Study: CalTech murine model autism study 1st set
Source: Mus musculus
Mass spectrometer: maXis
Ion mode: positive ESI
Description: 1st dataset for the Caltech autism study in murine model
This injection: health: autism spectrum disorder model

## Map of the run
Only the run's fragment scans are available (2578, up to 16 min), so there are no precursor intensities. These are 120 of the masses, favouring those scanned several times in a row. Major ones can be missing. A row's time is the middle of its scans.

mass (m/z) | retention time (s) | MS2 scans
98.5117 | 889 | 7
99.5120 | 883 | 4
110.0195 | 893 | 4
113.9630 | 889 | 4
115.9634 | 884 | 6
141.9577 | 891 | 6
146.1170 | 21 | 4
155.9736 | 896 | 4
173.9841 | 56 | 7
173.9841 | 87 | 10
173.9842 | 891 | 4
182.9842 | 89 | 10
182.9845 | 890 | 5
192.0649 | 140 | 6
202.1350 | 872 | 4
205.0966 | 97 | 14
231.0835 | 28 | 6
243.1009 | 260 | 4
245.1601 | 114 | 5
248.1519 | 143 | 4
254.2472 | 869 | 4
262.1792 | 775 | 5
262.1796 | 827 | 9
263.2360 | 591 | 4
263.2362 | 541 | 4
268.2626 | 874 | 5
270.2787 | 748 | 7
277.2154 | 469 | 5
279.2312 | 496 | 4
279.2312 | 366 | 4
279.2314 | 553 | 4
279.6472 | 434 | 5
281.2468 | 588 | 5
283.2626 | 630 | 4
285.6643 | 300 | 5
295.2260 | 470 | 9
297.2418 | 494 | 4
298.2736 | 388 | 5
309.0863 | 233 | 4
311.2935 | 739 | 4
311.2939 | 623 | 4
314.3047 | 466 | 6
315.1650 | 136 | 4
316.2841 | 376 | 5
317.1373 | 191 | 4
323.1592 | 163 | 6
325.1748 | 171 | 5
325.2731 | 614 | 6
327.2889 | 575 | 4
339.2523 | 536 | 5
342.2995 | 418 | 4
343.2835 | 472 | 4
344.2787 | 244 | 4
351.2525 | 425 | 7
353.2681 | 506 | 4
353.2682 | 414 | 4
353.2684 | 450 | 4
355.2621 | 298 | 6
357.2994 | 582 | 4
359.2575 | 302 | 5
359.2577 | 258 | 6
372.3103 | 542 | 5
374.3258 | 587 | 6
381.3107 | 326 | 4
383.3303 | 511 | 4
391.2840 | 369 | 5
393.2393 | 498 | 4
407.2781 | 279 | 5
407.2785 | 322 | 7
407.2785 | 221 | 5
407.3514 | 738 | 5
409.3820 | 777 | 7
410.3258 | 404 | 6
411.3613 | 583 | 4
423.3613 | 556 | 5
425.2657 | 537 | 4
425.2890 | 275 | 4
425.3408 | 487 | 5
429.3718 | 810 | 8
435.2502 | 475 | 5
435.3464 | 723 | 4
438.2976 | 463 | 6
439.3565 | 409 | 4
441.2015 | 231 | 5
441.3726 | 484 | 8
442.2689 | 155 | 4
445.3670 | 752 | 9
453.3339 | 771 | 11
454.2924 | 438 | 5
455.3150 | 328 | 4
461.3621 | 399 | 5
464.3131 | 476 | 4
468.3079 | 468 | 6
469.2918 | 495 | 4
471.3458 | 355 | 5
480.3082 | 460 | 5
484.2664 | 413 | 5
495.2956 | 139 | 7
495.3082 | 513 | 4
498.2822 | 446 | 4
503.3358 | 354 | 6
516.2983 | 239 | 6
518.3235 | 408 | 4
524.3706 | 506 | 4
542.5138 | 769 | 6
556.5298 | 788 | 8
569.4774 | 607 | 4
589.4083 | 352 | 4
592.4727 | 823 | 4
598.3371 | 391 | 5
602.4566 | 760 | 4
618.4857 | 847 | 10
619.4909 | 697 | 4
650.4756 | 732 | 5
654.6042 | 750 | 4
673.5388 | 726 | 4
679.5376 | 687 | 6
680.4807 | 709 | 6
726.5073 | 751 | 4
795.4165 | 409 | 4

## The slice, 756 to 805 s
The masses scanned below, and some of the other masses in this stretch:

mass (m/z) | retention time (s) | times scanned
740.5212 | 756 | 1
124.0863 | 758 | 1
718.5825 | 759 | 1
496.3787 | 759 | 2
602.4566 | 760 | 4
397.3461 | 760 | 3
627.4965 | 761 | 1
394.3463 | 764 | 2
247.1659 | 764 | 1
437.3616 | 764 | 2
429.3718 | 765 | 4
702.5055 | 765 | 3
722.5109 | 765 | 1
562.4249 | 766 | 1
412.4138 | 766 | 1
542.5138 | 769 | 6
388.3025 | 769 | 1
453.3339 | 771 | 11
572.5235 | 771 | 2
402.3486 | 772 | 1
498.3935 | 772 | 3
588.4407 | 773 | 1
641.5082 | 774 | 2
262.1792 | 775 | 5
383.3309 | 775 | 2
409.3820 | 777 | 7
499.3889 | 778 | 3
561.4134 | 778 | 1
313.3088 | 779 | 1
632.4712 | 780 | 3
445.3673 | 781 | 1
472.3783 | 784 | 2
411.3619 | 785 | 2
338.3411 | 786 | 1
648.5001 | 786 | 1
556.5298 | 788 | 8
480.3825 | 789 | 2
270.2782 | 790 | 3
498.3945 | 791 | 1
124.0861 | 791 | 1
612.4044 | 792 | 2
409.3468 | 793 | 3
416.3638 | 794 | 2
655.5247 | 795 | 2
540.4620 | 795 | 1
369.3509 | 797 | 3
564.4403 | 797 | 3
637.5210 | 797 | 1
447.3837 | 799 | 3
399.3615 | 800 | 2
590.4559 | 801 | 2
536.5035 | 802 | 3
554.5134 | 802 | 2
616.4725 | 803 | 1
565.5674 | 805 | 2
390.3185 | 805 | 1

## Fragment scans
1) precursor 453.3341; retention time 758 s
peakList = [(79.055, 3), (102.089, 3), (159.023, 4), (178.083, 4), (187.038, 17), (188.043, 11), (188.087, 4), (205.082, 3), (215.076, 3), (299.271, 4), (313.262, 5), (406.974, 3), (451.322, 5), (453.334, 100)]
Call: No confident match or formula.

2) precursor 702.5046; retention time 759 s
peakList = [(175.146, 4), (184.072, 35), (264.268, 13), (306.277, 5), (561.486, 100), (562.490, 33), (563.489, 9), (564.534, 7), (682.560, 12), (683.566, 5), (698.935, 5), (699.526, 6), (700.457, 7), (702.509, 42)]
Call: Ion formula C38H73NO8P+; adduct and structure open. Confidence 1.00. Likely class: Glycerophospholipids.
Peaks: 184.072 C5H15NO4P+; 264.268 C18H34N+; 306.277 C20H36NO+; 561.486 C36H65O4+; 564.534 C36H70NO3+; 702.509 C38H73NO8P+ precursor

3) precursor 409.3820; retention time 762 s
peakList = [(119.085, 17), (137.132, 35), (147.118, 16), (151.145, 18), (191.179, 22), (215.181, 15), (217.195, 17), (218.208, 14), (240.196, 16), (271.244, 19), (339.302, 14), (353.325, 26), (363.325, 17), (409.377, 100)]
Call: Fragments with one fitting formula: 137.132 C10H17+, 119.085 C9H11+.

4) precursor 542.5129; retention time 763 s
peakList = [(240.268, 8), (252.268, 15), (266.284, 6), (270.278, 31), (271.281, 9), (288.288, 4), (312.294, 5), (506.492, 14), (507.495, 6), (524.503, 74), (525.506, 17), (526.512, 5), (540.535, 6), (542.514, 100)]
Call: Likely formula C33H67NO4 ([M+H]+, ion C33H68NO4+). Confidence 0.95. Likely class: Sphingolipids.
Peaks: 240.268 C16H34N+; 252.268 C17H34N+; 266.284 C18H36N+; 270.278 C17H36NO+; 288.288 C17H38NO2+; 506.492 C33H64NO2+ (loss of 2 H2O); 524.503 C33H66NO3+ (loss of H2O); 542.514 C33H68NO4+ precursor

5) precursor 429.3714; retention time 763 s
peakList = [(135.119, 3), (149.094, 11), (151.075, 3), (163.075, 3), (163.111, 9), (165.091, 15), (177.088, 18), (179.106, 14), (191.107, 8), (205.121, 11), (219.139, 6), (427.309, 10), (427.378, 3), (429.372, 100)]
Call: Best ion formula, uncertain: C29H49O2+.

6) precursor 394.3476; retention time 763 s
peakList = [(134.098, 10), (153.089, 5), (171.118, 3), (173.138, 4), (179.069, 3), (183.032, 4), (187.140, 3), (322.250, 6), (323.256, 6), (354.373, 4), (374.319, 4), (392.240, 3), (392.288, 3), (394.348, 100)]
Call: No annotation.

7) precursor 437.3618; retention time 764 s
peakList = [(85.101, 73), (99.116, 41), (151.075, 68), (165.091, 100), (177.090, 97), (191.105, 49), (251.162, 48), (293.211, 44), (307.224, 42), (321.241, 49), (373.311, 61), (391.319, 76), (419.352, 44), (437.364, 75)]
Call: Mass differences fit C2H6O to 391.319. Fragments with one fitting formula: 151.075 C9H11O2+, 99.116 C7H15+, 85.101 C6H13+.

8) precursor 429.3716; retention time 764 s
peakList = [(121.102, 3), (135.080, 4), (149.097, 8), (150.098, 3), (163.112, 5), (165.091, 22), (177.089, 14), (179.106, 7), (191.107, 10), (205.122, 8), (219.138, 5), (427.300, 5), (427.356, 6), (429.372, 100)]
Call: Ion formula C29H49O2+; adduct and structure open. This scan alone may not settle the call.

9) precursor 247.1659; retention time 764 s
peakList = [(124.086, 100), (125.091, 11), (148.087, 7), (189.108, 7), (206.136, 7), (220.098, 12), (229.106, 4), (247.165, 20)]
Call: Best ion formula, uncertain: C12H19N6+. This scan alone may not settle the call. Confidence 0.90.
Peaks: 124.086 C6H10N3+; 247.165 C12H19N6+ precursor

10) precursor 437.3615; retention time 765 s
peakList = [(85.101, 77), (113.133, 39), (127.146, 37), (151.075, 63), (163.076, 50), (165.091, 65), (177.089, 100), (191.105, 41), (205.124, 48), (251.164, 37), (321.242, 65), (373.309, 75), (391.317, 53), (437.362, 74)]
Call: Best ion formula, uncertain: C27H49O4+.

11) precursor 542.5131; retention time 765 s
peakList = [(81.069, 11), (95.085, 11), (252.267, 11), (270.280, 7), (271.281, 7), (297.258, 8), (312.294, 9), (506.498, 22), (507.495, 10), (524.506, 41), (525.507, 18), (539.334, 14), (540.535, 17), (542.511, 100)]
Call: Likely formula C33H67NO4 ([M+H]+, ion C33H68NO4+).

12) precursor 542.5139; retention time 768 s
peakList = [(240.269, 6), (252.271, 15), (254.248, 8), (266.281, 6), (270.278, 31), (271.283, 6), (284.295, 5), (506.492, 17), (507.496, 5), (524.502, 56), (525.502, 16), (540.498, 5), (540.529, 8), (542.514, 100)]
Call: Likely formula C33H67NO4 ([M+H]+, ion C33H68NO4+). This scan alone may not settle the call. Confidence 0.86.
Peaks: 270.278 C17H36NO+; 506.492 C33H64NO2+ (loss of 2 H2O); 524.502 C33H66NO3+ (loss of H2O); 542.514 C33H68NO4+ precursor

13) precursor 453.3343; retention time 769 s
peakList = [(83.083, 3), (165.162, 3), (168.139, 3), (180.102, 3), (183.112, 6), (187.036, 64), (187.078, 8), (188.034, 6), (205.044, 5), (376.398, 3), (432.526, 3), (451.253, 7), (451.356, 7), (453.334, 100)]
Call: Best ion formula, uncertain: C28H46NaO3+. Another ion of the same compound would help confirm this. Confidence 0.65.
Peaks: 165.162 C12H21+; 187.036 C9H8NaO3+; 453.334 C28H46NaO3+ precursor

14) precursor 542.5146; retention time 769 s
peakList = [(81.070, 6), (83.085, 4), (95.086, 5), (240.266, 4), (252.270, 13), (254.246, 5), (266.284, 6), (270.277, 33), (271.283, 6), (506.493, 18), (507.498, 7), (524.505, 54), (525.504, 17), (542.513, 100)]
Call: Ion formula C33H68NO4+; adduct and structure open.

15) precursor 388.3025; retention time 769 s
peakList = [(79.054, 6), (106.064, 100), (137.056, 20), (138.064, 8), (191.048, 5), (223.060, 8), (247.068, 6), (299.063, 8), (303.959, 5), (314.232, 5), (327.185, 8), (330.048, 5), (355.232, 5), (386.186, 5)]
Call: Best ion formula, uncertain: C17H38N7O3+. Confidence 0.56.
Peaks: 79.054 C6H7+; 106.064 C7H8N+
Structure candidates for C17H37N7O3 [M+H]+, most likely first: Gusperimus, N=C(N)NCCCCCCC(=O)NC(O)C(=O)NCCCCNCCCN (0.33); other (0.67)

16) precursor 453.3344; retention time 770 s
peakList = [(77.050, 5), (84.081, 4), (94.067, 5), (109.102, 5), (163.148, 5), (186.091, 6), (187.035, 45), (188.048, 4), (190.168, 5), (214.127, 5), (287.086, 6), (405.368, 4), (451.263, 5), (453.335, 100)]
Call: Fragments with one fitting formula: 163.148 C12H19+, 84.081 C5H10N+.

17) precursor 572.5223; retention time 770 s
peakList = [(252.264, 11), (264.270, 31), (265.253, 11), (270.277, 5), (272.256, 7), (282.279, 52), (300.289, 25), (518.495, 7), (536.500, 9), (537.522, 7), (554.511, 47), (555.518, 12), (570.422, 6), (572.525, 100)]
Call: Ion formula C34H70NO5+; adduct and structure open.

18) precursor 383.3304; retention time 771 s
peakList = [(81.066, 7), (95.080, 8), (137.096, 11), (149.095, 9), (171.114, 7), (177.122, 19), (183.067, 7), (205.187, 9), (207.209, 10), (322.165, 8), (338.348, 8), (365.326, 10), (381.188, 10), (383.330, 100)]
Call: Best ion formula, uncertain: C27H43O+. This scan alone may not settle the call.

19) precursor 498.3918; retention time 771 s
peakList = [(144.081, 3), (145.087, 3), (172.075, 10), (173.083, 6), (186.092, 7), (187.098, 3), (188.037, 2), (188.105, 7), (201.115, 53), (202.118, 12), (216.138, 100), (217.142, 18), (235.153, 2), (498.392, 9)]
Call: Best ion formula, uncertain: C32H52NO3+. This scan alone may not settle the call. Confidence 0.72.
Peaks: 172.075 C11H10NO+; 201.115 C13H15NO+•; 216.138 C14H18NO+; 498.392 C32H52NO3+ precursor

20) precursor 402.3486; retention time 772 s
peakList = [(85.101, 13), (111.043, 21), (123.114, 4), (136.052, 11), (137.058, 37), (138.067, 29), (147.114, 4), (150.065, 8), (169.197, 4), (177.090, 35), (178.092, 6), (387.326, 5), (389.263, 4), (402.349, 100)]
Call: Fragments with one fitting formula: 85.101 C6H13+. Tentative formulas, best first: C23H49NO2P+ 0.16.

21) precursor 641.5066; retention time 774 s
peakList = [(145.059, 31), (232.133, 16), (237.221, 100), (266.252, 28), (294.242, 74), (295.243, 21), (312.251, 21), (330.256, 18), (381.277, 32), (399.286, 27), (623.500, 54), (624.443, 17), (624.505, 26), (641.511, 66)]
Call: Likely formula C36H68N2O7 ([M+H]+, ion C36H69N2O7+).

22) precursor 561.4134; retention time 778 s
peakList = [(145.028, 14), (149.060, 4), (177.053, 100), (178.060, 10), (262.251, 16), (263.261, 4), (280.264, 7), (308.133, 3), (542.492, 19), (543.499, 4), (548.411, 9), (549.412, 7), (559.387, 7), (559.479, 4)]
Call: Tentative formulas, best first: C34H57O6+ 0.15.

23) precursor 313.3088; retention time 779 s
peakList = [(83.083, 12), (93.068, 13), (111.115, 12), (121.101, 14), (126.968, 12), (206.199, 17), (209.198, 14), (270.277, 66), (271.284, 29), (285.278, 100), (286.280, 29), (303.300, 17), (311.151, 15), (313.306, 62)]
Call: Mass differences fit C2H4 to 285.278.

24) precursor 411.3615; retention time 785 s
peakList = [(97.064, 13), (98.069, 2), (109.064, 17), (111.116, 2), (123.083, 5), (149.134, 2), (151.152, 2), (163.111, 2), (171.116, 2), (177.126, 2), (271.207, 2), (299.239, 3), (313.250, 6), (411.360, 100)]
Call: Likely formula C29H46O ([M+H]+, ion C29H47O+). Confidence 0.93. Likely class: Steroids and steroid derivatives.
Peaks: 97.064 C6H9O+; 109.064 C7H9O+; 111.116 C8H15+; 163.111 C11H15O+; 171.116 C13H15+; 411.360 C29H47O+ precursor
Structure candidates for C29H46O [M+H]+, most likely first: Stigmasta-4,22-dien-3-one, CCC(C=CC(C)C1CCC2C3CCC4=CC(=O)CCC4(C)C3CCC12C)C(C)C (0.21); C=C(CCC(C)C1CCC2C3CCC4=CC(=O)CCC4(C)C3CCC12C)C(C)CC (0.03); other (0.76)

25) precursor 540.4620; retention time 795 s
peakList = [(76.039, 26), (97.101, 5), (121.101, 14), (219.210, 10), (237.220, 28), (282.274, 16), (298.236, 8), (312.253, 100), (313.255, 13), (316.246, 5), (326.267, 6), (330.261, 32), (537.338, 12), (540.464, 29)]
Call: Likely formula C32H61NO5 ([M+H]+, ion C32H62NO5+).

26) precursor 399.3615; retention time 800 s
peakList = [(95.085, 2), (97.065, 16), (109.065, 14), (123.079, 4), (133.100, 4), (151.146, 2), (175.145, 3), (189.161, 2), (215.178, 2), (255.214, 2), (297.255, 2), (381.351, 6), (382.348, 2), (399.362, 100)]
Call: Ion formula C28H47O+; adduct and structure open. Confidence 1.00. Likely class: Steroids and steroid derivatives.
Peaks: 95.085 C7H11+; 97.065 C6H9O+; 109.065 C7H9O+; 123.079 C8H11O+; 133.100 C10H13+; 215.178 C16H23+; 297.255 C22H33+; 381.351 C28H45+ (loss of H2O); 399.362 C28H47O+ precursor
Structure candidates for C28H46O [M+H]+, most likely first: CCC(C)CCCC(C)C1CCC2C3CCC4=CC(=O)CCC4(C)C3CCC12C (0.31); Dihydrotachysterol, CC1CCC(O)CC1=CC=C1CCCC2(C)C1CCC2C(C)C=CC(C)C(C)C (0.06); CC(C)CCCC(C)C1CCC2C3C(C)CC4=CC(=O)CCC4(C)C3CCC12C (0.06); campest-4-en-3-one, CC(C)C(C)CCC(C)C1CCC2C3CCC4=CC(=O)CCC4(C)C3CCC12C (0.06); CCC(CCCC(C)C)C1CCC2C3CCC4=CC(=O)CCC4(C)C3CCC12C (0.05); other (0.46)

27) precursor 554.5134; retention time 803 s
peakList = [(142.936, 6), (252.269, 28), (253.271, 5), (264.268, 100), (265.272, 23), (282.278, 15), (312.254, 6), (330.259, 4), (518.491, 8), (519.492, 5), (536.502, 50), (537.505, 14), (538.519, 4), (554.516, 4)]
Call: Likely formula C34H67NO4 ([M+H]+, ion C34H68NO4+). Confidence 0.97. Likely class: Organooxygen compounds.
Peaks: 264.268 C18H34N+; 282.278 C18H36NO+; 518.491 C34H64NO2+ (loss of 2 H2O); 536.502 C34H66NO3+ (loss of H2O); 554.516 C34H68NO4+ precursor

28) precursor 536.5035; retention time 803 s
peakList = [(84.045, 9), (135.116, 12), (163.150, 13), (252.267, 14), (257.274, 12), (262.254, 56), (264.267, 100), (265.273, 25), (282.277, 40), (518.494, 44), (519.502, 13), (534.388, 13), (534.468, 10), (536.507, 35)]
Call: Elutes with scan 27, and the two masses fit one molecule, C34H67NO4, as [M+H]+ there and [M+H-H2O]+ here. From this scan alone: Lipid: Cer 18:1;O2/16:1 (C34H65NO3, [M+H]+).
Peaks: 84.045 C4H6NO+; 135.116 C10H15+; 252.267 C17H34N+; 264.267 C18H34N+; 536.507 C34H66NO3+ precursor

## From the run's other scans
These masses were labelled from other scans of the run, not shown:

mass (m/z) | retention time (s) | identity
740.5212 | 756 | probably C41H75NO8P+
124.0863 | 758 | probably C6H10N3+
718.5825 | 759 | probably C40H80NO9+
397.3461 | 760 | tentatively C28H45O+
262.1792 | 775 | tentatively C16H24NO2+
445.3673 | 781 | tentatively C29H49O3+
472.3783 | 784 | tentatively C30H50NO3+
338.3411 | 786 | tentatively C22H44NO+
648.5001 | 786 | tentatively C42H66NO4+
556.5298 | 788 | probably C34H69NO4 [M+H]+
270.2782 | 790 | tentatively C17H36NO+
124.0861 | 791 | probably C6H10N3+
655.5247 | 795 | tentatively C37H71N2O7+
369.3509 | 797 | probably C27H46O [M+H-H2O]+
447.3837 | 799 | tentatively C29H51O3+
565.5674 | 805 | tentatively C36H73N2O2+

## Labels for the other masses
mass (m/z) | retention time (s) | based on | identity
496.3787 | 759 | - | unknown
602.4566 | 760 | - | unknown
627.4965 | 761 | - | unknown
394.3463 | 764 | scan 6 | unknown
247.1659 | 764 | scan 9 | tentatively C12H19N6+
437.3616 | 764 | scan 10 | tentatively C27H49O4+
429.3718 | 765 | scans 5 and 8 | tentatively C29H49O2+
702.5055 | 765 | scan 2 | C38H73NO8P+
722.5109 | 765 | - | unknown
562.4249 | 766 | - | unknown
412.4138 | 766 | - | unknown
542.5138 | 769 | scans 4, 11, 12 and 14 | probably C33H67NO4 [M+H]+
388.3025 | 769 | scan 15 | tentatively C17H38N7O3+
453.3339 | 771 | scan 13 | tentatively C28H46NaO3+
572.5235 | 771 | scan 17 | probably C34H70NO5+
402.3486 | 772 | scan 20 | unknown
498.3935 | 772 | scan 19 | tentatively C32H52NO3+
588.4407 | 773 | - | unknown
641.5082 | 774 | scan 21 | probably C36H68N2O7 [M+H]+
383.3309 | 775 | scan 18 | tentatively C27H43O+
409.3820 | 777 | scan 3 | unknown
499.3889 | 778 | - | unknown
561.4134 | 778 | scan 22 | unknown
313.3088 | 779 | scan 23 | unknown
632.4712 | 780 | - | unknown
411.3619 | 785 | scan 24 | probably C29H46O [M+H]+
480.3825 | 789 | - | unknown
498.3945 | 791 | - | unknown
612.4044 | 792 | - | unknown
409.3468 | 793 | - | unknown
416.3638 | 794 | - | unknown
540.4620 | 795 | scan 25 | probably C32H61NO5 [M+H]+
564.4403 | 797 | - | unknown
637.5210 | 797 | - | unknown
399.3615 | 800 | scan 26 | C28H47O+
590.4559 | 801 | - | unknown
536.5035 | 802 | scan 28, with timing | Cer 18:1;O2/16:1, C34H65NO3 [M+H]+, though it may just be [M+H-H2O]+ of the molecule that gives 554.5134 (C34H67NO4)
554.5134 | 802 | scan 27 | probably C34H67NO4 [M+H]+
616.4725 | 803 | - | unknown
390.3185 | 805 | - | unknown